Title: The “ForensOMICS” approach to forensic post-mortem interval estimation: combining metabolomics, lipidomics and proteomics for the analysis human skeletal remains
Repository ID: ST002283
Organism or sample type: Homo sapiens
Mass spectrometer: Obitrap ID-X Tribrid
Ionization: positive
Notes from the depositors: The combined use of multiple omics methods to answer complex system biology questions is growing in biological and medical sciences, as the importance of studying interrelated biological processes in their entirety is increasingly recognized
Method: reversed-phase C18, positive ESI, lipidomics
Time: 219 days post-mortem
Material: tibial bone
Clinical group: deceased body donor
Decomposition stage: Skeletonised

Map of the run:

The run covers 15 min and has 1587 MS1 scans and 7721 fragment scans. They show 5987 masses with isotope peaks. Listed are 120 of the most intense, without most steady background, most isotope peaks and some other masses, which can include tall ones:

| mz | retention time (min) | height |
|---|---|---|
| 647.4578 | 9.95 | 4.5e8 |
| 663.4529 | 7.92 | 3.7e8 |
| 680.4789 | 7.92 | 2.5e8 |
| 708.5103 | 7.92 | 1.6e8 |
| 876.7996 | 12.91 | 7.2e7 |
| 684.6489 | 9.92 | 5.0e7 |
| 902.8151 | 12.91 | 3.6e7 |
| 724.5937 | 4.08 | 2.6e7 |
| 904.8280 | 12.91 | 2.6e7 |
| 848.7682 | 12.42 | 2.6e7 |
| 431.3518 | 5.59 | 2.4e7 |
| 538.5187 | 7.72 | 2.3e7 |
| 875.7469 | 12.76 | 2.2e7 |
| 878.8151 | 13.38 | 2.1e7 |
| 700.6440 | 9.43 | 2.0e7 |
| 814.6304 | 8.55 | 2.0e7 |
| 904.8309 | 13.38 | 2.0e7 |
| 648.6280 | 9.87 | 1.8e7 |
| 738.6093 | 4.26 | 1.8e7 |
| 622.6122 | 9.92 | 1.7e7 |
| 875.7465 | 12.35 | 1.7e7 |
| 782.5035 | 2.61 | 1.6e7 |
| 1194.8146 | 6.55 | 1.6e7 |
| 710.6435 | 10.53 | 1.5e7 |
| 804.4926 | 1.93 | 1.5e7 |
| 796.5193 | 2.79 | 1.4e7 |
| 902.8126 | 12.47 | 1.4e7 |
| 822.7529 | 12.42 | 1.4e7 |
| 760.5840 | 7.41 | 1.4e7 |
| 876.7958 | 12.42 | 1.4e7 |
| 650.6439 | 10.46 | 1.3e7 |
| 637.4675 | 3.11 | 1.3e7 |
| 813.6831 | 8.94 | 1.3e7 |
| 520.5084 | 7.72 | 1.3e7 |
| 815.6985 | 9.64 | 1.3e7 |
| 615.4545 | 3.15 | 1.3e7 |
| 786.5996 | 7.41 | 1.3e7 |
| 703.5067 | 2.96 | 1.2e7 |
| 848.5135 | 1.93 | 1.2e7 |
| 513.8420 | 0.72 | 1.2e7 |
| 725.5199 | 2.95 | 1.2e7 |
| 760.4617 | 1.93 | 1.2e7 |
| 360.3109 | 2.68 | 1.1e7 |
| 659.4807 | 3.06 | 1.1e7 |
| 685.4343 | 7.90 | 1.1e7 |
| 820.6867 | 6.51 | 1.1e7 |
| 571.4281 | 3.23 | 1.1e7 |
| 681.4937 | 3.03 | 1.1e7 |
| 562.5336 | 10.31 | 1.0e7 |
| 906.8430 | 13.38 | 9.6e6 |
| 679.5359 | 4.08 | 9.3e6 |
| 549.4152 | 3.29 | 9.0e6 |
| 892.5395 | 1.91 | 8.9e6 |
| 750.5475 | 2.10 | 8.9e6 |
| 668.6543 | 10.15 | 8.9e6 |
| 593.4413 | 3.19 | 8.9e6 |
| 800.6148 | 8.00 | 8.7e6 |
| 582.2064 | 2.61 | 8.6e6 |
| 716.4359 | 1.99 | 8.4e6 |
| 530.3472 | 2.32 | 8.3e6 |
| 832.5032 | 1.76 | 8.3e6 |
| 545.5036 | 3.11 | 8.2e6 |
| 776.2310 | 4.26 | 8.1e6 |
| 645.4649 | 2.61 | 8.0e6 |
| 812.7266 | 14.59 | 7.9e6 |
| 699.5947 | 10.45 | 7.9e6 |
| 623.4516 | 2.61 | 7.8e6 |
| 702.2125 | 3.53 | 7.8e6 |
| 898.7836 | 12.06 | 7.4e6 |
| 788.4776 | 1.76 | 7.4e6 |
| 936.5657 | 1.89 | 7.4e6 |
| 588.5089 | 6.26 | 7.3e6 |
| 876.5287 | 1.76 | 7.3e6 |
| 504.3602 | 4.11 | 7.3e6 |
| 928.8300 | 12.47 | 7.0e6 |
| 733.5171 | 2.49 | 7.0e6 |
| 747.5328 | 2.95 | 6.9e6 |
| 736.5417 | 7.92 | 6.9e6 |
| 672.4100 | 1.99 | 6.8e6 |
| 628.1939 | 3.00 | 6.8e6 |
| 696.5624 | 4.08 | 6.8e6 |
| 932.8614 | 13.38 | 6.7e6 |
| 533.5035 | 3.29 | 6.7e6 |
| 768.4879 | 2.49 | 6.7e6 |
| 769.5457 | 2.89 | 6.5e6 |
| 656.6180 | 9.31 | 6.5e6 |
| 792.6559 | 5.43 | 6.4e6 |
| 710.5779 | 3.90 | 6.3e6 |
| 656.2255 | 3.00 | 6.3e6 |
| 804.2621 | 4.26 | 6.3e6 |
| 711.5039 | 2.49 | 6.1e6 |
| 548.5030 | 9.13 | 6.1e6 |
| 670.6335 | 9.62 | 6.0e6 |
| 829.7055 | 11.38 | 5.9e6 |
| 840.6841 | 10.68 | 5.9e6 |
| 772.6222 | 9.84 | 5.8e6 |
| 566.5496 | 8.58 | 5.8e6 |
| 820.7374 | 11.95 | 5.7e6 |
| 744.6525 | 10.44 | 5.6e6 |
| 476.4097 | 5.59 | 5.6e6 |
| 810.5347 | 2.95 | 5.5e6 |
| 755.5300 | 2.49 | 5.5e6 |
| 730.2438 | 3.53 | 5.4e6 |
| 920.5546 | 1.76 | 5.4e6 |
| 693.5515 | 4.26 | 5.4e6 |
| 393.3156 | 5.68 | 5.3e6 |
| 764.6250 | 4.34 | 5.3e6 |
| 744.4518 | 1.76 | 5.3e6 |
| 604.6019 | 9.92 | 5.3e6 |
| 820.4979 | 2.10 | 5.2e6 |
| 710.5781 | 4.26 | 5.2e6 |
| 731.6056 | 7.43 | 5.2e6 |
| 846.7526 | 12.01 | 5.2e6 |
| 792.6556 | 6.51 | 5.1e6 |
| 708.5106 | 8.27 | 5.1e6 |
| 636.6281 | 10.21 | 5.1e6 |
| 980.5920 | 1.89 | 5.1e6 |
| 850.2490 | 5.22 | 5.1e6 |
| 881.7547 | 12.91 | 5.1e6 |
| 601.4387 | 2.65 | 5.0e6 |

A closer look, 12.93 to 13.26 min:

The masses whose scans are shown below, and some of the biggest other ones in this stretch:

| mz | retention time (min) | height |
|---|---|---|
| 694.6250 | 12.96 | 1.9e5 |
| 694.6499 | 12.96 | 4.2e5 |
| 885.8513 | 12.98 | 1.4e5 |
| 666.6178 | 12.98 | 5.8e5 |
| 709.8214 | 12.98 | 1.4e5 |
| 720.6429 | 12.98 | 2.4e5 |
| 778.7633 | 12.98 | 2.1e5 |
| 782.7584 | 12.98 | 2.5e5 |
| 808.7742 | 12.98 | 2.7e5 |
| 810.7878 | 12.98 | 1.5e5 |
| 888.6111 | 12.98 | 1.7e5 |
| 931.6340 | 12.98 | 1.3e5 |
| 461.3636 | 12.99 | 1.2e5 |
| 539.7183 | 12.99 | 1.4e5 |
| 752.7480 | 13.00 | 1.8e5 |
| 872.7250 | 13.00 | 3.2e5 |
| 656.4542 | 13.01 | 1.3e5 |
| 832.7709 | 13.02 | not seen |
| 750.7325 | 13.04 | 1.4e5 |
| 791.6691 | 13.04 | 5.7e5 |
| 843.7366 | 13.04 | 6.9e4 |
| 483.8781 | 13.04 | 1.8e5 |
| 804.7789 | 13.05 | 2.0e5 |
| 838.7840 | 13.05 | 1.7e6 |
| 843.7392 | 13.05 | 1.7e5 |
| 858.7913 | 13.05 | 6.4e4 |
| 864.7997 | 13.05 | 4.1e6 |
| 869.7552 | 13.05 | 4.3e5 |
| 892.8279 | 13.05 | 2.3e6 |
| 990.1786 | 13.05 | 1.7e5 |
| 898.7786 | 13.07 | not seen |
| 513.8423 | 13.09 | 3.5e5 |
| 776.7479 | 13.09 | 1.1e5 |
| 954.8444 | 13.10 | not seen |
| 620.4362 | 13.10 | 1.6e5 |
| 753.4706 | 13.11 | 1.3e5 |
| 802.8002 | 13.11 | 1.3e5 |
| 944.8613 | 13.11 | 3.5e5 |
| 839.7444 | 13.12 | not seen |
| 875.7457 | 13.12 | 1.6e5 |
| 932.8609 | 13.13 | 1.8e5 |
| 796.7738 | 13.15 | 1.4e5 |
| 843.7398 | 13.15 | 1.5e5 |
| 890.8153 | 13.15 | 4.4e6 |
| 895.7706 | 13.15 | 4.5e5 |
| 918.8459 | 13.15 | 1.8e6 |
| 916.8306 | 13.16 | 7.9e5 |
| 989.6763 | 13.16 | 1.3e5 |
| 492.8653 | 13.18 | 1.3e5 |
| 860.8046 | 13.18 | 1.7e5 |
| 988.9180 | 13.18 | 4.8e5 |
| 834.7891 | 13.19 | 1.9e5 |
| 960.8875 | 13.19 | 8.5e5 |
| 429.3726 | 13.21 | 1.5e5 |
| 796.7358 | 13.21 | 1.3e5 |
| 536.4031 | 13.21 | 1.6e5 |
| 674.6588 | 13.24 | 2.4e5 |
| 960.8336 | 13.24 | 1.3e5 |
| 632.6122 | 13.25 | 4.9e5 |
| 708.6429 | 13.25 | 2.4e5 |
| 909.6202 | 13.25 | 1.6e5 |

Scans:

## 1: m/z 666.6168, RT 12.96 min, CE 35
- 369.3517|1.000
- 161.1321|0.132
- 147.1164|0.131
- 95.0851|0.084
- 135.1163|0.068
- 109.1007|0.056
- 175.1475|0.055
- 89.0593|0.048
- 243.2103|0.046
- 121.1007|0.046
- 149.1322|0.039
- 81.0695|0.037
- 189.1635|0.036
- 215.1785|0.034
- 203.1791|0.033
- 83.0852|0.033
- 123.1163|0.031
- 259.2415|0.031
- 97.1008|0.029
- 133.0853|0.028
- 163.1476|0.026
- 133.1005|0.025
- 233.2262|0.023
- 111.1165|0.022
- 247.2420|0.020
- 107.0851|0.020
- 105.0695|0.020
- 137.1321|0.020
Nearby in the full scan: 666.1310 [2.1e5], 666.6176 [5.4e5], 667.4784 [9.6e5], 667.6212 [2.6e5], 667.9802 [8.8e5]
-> Lipid: CE 18:2 (C45H76O2, [M+NH4]+).
Peaks: m/z 95.0851 C7H11+ | m/z 109.1007 C8H13+ | m/z 121.1007 C9H13+ | m/z 135.1163 C10H15+ | m/z 147.1164 C11H15+ | m/z 161.1321 C12H17+ | m/z 175.1475 C13H19+ | m/z 243.2103 C18H27+ | m/z 369.3517 C27H45+

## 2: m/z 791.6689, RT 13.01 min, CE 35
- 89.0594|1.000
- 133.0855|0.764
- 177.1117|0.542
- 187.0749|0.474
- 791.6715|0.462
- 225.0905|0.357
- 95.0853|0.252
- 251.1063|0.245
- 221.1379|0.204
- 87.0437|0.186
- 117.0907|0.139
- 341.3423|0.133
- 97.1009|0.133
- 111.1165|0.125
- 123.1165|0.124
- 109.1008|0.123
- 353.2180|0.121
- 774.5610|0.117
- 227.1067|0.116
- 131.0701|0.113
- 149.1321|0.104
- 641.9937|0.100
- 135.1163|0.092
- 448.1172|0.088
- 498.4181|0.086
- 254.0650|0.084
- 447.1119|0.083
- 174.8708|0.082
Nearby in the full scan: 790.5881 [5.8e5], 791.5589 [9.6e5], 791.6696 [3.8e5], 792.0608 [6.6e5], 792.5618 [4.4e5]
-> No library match. Formula: undetermined. Fragments with one fitting formula: 149.1321 C11H17+, 135.1163 C10H15+, 131.0701 C6H11O3+, 123.1165 C9H15+, 117.0907 C6H13O2+, 111.1165 C8H15+, 109.1008 C8H13+, 97.1009 C7H13+, 95.0853 C7H11+, 89.0594 C4H9O2+, 87.0437 C4H7O2+. Possible markers: 89.0594 (polyethylene glycol unit). The spectrum may be mixed.

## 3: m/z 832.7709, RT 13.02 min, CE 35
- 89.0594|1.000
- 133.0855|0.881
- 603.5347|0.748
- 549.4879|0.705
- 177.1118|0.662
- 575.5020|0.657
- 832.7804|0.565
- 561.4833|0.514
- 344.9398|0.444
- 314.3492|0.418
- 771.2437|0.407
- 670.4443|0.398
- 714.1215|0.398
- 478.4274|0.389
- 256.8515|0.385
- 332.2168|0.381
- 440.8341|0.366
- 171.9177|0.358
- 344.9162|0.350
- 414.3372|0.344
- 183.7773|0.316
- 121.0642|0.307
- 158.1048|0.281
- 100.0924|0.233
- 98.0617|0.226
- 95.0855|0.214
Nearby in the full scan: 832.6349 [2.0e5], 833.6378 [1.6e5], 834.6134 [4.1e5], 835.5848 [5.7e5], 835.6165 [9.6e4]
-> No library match. Formula: undetermined. Fragments with one fitting formula: 121.0642 C8H9O+, 95.0855 C7H11+, 89.0594 C4H9O2+. Possible markers: 89.0594 (polyethylene glycol unit).

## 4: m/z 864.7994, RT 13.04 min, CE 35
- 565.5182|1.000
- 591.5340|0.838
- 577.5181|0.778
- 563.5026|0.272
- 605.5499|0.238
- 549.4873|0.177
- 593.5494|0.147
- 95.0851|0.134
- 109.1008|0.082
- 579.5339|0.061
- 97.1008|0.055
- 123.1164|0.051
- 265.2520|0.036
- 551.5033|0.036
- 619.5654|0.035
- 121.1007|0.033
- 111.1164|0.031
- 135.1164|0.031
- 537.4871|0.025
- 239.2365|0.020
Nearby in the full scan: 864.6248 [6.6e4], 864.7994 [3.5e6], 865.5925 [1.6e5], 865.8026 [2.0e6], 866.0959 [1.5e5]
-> Level 3: TG 51:1 | C54H102O6 | [M+NH4]+.
Peaks: m/z 95.0851 C7H11+ | m/z 97.1008 C7H13+ | m/z 109.1008 C8H13+ | m/z 123.1164 C9H15+ | m/z 549.4873 C35H65O4+ | m/z 563.5026 C36H67O4+ | m/z 565.5182 C36H69O4+ | m/z 577.5181 C37H69O4+ | m/z 579.5339 C37H71O4+ | m/z 591.5340 C38H71O4+ | m/z 593.5494 C38H73O4+ | m/z 605.5499 C39H73O4+

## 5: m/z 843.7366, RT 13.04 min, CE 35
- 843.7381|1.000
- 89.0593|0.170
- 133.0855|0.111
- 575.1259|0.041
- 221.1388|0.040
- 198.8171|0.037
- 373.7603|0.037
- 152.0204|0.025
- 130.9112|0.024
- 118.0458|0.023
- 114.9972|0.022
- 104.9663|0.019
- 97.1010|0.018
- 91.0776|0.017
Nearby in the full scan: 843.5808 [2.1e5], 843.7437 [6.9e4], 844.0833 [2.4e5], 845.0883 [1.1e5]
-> Tentative composition C52H100NaO6+. The spectrum may be mixed.
Peaks: m/z 97.1010 C7H13+ | m/z 843.7381 C52H100NaO6+ precursor

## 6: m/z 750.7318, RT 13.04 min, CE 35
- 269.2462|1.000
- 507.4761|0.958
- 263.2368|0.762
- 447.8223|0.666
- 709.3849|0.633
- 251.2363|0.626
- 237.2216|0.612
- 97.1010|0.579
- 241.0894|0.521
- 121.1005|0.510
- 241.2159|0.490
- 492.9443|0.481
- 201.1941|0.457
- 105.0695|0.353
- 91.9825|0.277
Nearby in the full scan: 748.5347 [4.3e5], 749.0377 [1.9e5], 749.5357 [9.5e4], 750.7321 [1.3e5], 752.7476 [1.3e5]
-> Tentative composition C48H96NO4+. (p = 0.50).
Peaks: m/z 97.1010 C7H13+ | m/z 105.0695 C8H9+ | m/z 121.1005 C9H13+ | m/z 237.2216 C16H29O+ | m/z 241.2159 C15H29O2+ | m/z 251.2363 C17H31O+ | m/z 263.2368 C18H31O+ | m/z 269.2462 C17H33O2+ | m/z 507.4761 C33H63O3+

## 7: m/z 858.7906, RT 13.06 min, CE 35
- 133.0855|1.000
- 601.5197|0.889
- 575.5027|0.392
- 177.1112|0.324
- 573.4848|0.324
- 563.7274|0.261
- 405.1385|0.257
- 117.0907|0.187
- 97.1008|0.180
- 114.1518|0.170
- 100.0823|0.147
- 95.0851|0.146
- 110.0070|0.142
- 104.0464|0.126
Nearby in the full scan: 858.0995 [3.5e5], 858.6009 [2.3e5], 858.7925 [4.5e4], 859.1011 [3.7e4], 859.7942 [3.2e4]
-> Tentative composition C55H104NO5+. The spectrum may be mixed.
Peaks: m/z 95.0851 C7H11+ | m/z 97.1008 C7H13+ | m/z 117.0907 C6H13O2+ | m/z 573.4848 C37H65O4+ | m/z 575.5027 C37H67O4+ | m/z 601.5197 C39H69O4+

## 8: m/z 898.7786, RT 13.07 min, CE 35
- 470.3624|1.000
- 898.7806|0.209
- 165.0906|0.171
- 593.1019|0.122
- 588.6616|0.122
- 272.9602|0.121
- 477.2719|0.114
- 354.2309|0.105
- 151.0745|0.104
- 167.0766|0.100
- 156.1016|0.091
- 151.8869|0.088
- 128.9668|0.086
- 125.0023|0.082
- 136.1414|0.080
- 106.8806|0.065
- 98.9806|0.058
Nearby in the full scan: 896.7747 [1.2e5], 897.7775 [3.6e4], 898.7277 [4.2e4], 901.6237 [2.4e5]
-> Tentative composition C55H105NNaO6+. Another ion of the same compound would help confirm this. (p = 0.70).
Peaks: m/z 151.0745 C9H11O2+ | m/z 156.1016 C8H14NO2+ | m/z 165.0906 C10H13O2+ | m/z 470.3624 C30H48NO3+ | m/z 898.7806 C55H105NNaO6+ precursor

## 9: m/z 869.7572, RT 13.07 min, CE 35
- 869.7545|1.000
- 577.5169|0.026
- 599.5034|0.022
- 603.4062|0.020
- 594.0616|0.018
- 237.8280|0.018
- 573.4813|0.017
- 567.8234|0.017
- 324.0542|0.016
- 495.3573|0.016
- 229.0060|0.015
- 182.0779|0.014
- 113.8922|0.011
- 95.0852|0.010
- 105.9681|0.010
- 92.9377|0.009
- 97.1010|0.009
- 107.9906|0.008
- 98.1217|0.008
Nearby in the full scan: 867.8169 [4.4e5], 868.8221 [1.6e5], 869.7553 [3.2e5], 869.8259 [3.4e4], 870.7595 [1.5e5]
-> Comes out with scan 4, and together they fit one molecule, C54H102O6, as [M+NH4]+ there and [M+Na]+ here. So this ion is probably C54H102NaO6+.

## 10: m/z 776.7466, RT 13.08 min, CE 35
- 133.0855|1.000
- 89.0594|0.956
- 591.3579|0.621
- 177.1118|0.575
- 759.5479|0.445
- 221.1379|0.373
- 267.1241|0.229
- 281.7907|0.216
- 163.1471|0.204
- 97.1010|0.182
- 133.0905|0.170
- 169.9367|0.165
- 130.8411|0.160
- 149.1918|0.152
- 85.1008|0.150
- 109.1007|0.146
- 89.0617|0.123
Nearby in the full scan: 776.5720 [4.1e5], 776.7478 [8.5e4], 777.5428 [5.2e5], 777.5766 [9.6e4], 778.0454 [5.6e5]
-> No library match. Formula: undetermined. Fragments with one fitting formula: 163.1471 C12H19+, 109.1007 C8H13+, 97.1010 C7H13+, 89.0594 C4H9O2+, 85.1008 C6H13+. Possible markers: 89.0594 (polyethylene glycol unit). The spectrum may be mixed.

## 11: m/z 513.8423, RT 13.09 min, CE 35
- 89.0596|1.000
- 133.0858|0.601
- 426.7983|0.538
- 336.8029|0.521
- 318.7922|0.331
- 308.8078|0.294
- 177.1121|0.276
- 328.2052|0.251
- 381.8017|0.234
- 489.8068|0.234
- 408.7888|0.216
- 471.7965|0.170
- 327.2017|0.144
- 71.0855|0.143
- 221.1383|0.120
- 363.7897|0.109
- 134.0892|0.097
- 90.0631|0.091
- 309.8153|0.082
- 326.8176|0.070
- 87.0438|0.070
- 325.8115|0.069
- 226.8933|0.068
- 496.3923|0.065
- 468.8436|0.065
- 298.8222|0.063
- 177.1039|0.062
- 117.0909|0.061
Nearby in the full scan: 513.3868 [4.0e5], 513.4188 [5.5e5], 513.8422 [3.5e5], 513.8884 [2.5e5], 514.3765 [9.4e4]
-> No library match. Formula: undetermined. Fragments with one fitting formula: 117.0909 C6H13O2+, 89.0596 C4H9O2+, 87.0438 C4H7O2+, 71.0855 C5H11+. Possible markers: 89.0596 (polyethylene glycol unit). The spectrum may be mixed.

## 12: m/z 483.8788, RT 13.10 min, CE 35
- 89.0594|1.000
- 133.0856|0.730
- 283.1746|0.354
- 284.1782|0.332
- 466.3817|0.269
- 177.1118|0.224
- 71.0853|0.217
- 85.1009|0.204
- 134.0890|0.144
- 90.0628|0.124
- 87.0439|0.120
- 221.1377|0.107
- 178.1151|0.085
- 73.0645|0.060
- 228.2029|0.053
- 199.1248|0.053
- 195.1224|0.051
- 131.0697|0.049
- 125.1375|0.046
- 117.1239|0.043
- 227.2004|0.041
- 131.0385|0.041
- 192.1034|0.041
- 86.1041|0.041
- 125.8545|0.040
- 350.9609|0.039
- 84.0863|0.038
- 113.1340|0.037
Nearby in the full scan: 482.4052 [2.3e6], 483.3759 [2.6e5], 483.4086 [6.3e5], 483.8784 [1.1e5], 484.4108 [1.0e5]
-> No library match. Formula: undetermined. Fragments with one fitting formula: 89.0594 C4H9O2+, 87.0439 C4H7O2+, 85.1009 C6H13+, 73.0645 C4H9O+, 71.0853 C5H11+. Possible markers: 89.0594 (polyethylene glycol unit). The spectrum may be mixed.

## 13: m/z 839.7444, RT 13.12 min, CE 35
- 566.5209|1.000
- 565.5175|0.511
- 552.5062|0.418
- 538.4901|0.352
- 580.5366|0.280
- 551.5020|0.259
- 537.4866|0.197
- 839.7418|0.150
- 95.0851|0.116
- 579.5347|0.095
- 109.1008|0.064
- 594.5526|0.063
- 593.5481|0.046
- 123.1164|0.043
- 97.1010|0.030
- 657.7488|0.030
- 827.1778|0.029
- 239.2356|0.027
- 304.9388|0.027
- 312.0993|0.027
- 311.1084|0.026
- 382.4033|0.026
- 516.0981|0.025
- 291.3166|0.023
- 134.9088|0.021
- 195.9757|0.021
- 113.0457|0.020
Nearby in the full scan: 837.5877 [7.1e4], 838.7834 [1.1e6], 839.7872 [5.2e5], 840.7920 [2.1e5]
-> Tentative composition C53H100NaO5+. Another ion of the same compound would help confirm this.

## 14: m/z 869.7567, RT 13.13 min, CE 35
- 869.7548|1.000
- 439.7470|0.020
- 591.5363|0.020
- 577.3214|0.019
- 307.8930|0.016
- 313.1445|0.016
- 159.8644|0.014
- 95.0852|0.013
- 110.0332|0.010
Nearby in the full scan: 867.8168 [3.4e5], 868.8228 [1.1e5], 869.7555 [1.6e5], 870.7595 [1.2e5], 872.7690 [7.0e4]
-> Appears at about the same time as scan 4, and the two masses fit one molecule, C54H102O6, as [M+NH4]+ there and [M+Na]+ here. The ion is then C54H102NaO6+.

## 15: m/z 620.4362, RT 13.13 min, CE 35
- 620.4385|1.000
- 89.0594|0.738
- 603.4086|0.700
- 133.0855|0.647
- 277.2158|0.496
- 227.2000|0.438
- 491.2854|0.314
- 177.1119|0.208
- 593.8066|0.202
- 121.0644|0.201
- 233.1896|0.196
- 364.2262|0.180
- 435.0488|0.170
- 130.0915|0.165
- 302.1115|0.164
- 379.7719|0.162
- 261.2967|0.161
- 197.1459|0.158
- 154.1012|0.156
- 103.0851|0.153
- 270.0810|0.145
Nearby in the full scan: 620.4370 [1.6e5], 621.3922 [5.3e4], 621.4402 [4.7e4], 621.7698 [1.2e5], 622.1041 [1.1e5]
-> C32H62NO10+; most likely C32H58O10 as [M+NH4]+. No structure assigned. (p = 0.93).
Possible structures for C32H58O10 [M+NH4]+ (probability): Igepal CA, CC(C)(C)CC(C)(C)c1ccc(OCCOCCOCCOCCOCCOCCOCCOCCOCCO)cc1 (0.29) | CCCCCCCCc1ccc(OCCOCCOCCOCCOCCOCCOCCOCCOCCO)cc1 (0.17) | CCCCCCCCc1ccccc1OCCOCCOCCOCCOCCOCCOCCOCCOCCO (0.03) | none of these (0.51)
Peaks: m/z 89.0594 C4H9O2+ | m/z 121.0644 C8H9O+ | m/z 177.1119 C8H17O4+ | m/z 227.2000 C14H27O2+ | m/z 233.1896 C16H25O+ | m/z 270.0810 C8H16NO9+ | m/z 277.2158 C18H29O2+ | m/z 491.2854 C24H43O10+ | m/z 603.4086 C32H59O10+ (NH3 lost) | m/z 620.4385 C32H62NO10+ precursor

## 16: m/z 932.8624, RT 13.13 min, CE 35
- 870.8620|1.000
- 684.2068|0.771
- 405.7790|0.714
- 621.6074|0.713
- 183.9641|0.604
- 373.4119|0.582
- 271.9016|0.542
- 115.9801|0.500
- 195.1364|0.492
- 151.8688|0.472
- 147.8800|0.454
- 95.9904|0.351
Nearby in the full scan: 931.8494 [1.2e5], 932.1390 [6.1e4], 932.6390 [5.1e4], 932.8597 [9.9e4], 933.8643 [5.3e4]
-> Tentative composition C59H114NO6+. Much of the strong signal is not assigned to this ion.

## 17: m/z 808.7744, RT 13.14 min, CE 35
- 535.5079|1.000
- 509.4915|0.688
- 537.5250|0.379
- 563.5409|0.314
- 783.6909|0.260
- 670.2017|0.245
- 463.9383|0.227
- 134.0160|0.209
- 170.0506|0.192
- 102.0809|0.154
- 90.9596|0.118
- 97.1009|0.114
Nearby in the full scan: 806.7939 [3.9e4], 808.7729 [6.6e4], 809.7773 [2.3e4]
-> Tentative composition C51H102NO5+.

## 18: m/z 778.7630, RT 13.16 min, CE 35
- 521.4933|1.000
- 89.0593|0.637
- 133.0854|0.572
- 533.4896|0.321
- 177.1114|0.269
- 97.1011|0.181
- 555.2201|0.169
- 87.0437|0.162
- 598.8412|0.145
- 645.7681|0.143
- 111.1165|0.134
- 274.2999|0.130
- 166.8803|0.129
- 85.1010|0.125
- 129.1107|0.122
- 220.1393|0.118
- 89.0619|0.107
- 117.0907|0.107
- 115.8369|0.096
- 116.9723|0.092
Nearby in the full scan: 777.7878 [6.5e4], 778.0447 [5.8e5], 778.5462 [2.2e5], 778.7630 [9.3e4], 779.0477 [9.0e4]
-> Tentative composition C50H100NO4+. Another ion of the same compound would help confirm this. (p = 0.66) The spectrum may be mixed.
Peaks: m/z 85.1010 C6H13+ | m/z 87.0437 C4H7O2+ | m/z 97.1011 C7H13+ | m/z 111.1165 C8H15+ | m/z 117.0907 C6H13O2+ | m/z 521.4933 C34H65O3+

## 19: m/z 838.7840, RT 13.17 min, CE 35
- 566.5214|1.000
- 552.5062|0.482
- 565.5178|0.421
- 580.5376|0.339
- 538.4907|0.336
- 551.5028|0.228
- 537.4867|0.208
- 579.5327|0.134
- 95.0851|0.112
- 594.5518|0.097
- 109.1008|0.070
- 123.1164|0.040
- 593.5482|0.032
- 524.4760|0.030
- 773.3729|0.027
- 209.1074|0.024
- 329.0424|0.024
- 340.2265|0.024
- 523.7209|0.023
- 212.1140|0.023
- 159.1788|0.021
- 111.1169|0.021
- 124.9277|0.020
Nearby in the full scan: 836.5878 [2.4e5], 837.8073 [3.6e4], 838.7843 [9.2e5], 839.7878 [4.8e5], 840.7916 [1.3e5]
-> triacylglycerol; TG 49:0; C52H100O6; [M+NH4]+.
Peaks: m/z 95.0851 C7H11+ | m/z 109.1008 C8H13+ | m/z 123.1164 C9H15+ | m/z 537.4867 C34H65O4+ | m/z 551.5028 C35H67O4+ | m/z 565.5178 C36H69O4+ | m/z 579.5327 C37H71O4+

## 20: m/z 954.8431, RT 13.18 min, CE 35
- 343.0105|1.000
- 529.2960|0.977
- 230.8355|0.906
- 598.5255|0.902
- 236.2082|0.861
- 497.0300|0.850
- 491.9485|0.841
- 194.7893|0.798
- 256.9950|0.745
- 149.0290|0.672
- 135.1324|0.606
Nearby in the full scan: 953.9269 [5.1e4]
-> Tentative composition C61H112NO6+. A better scan would help confirm this. Much of the strong signal is not assigned to this ion.

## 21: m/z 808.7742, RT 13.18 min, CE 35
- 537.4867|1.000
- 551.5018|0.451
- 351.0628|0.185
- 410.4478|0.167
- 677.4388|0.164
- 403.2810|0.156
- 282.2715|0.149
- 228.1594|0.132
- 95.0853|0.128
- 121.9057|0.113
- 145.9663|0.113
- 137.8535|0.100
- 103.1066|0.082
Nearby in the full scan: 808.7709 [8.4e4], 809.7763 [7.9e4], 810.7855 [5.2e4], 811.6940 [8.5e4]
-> Tentative composition C51H102NO5+. (p = 0.65).
Peaks: m/z 95.0853 C7H11+ | m/z 228.1594 C12H22NO3+ | m/z 537.4867 C34H65O4+ | m/z 551.5018 C35H67O4+

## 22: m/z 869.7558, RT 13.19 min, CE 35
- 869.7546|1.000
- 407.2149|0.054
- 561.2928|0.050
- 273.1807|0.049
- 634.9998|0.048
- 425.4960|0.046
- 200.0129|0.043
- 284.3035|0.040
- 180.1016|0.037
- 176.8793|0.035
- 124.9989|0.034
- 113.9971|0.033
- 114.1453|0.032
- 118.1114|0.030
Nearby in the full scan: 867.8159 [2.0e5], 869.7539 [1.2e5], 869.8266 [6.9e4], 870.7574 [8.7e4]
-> Comes out with scan 4, and together they fit one molecule, C54H102O6, as [M+NH4]+ there and [M+Na]+ here. Without that clue: Tentative composition C56H101O6+. A better scan would help confirm this.

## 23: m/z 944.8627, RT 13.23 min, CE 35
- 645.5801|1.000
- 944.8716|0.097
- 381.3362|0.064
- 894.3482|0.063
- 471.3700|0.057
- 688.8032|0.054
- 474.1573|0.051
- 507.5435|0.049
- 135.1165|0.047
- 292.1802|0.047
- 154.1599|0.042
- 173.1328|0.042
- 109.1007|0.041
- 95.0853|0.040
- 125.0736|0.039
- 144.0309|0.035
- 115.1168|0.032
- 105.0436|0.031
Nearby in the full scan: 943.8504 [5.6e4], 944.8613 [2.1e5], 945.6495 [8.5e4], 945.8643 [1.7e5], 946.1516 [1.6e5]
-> C60H114NO6+; most likely C60H110O6 as [M+NH4]+. No structure assigned. (p = 0.93). Class: Glycerolipids.
Possible structures for C60H110O6 [M+NH4]+ (probability): CCCCCCCCC=CCCCCCCCC(=O)OCC(CC)(COC(=O)CCCCCCCC=CCCCCCCCC)COC(=O)CCCCCCCC=CCCCCCCCC (0.29) | none of these (0.71)
Peaks: m/z 95.0853 C7H11+ | m/z 109.1007 C8H13+ | m/z 135.1165 C10H15+ | m/z 173.1328 C13H17+ | m/z 381.3362 C24H45O3+ | m/z 645.5801 C42H77O4+ | m/z 944.8716 C60H114NO6+ precursor

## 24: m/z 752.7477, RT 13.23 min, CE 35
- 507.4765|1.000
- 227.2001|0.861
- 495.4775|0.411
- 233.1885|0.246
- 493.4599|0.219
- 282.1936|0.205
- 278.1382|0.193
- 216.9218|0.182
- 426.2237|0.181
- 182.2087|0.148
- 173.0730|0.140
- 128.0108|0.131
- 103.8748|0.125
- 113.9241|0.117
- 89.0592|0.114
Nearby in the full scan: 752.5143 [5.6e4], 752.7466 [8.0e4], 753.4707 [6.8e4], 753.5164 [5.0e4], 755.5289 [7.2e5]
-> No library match. Tentative formulas, best first: C48H98NO4+ 0.45. Fragments with one fitting formula: 89.0592 C4H9O2+.

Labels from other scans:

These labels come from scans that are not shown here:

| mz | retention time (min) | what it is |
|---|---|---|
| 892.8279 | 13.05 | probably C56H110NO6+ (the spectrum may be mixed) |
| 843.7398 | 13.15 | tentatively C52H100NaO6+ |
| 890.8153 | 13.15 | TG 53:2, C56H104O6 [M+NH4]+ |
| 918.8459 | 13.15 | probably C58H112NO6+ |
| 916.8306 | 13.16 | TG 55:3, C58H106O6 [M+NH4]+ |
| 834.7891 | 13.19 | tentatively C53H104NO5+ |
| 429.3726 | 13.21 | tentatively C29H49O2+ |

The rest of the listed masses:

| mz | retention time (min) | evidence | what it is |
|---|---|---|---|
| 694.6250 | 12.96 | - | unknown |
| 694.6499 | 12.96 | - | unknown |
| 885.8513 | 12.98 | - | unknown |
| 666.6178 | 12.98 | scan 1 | CE 18:2, C45H76O2 [M+NH4]+ |
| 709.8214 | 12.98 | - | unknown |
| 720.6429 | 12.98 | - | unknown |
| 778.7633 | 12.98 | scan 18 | tentatively C50H100NO4+ (the spectrum may be mixed) |
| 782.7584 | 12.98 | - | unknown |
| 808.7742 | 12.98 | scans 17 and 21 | tentatively C51H102NO5+ |
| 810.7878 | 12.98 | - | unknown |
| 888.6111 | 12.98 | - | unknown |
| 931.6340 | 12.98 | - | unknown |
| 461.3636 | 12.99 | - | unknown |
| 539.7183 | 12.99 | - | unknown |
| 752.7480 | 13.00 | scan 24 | unknown |
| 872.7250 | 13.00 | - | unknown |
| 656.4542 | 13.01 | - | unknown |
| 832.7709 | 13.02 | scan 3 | unknown |
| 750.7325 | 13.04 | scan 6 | tentatively C48H96NO4+ |
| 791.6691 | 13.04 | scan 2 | unknown |
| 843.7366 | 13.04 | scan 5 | tentatively C52H100NaO6+ (the spectrum may be mixed) |
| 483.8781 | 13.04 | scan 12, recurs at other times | unknown (perhaps background, or a peak's tail) |
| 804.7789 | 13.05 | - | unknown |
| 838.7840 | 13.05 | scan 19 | TG 49:0, C52H100O6 [M+NH4]+ |
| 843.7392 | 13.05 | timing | probably [M+Na]+ of the molecule that gives 838.7840 (TG 49:0) |
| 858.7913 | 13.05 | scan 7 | tentatively C55H104NO5+ (the spectrum may be mixed) |
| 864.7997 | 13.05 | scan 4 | TG 51:1, C54H102O6 [M+NH4]+ |
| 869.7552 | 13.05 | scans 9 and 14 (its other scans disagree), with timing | probably [M+Na]+ of the molecule that gives 864.7997 (TG 51:1) |
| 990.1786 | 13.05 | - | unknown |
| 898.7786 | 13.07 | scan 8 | tentatively C55H105NNaO6+ (not in the survey scan, so doubtful) |
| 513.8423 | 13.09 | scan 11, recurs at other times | unknown (perhaps background, or a peak's tail) |
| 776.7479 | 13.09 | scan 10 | unknown |
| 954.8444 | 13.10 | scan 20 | tentatively C61H112NO6+ (the spectrum may be mixed) (not in the survey scan, so doubtful) |
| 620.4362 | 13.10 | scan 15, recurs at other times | probably C32H58O10 [M+NH4]+ (perhaps background, or a peak's tail) |
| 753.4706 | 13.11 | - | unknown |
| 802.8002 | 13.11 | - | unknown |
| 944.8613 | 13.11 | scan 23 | probably C60H110O6 [M+NH4]+ |
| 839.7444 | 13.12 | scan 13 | tentatively C53H100NaO5+ (not in the survey scan, so doubtful) |
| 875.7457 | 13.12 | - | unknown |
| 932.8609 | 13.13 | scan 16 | tentatively C59H114NO6+ (the spectrum may be mixed) |
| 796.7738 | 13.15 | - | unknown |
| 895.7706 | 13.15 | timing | probably [M+Na]+ of the molecule that gives 890.8153 (TG 53:2) |
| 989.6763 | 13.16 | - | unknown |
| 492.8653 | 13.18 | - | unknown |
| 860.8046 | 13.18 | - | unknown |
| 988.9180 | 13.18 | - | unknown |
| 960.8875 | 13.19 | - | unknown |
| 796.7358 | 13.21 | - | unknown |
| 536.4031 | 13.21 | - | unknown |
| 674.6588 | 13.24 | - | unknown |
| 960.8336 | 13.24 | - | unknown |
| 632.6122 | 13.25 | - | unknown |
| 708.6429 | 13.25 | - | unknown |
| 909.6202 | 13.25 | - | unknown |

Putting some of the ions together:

- At 13.05 min, 2 masses probably come from one molecule, TG 51:1 (C54H102O6): 864.7997 [M+NH4]+ and 869.7552 [M+Na]+.
- At 13.05 min, 2 masses probably come from one molecule, TG 49:0 (C52H100O6): 838.7840 [M+NH4]+ and 843.7392 [M+Na]+.
- At 13.15 min, 2 masses probably come from one molecule, TG 53:2 (C56H104O6): 890.8153 [M+NH4]+ and 895.7706 [M+Na]+.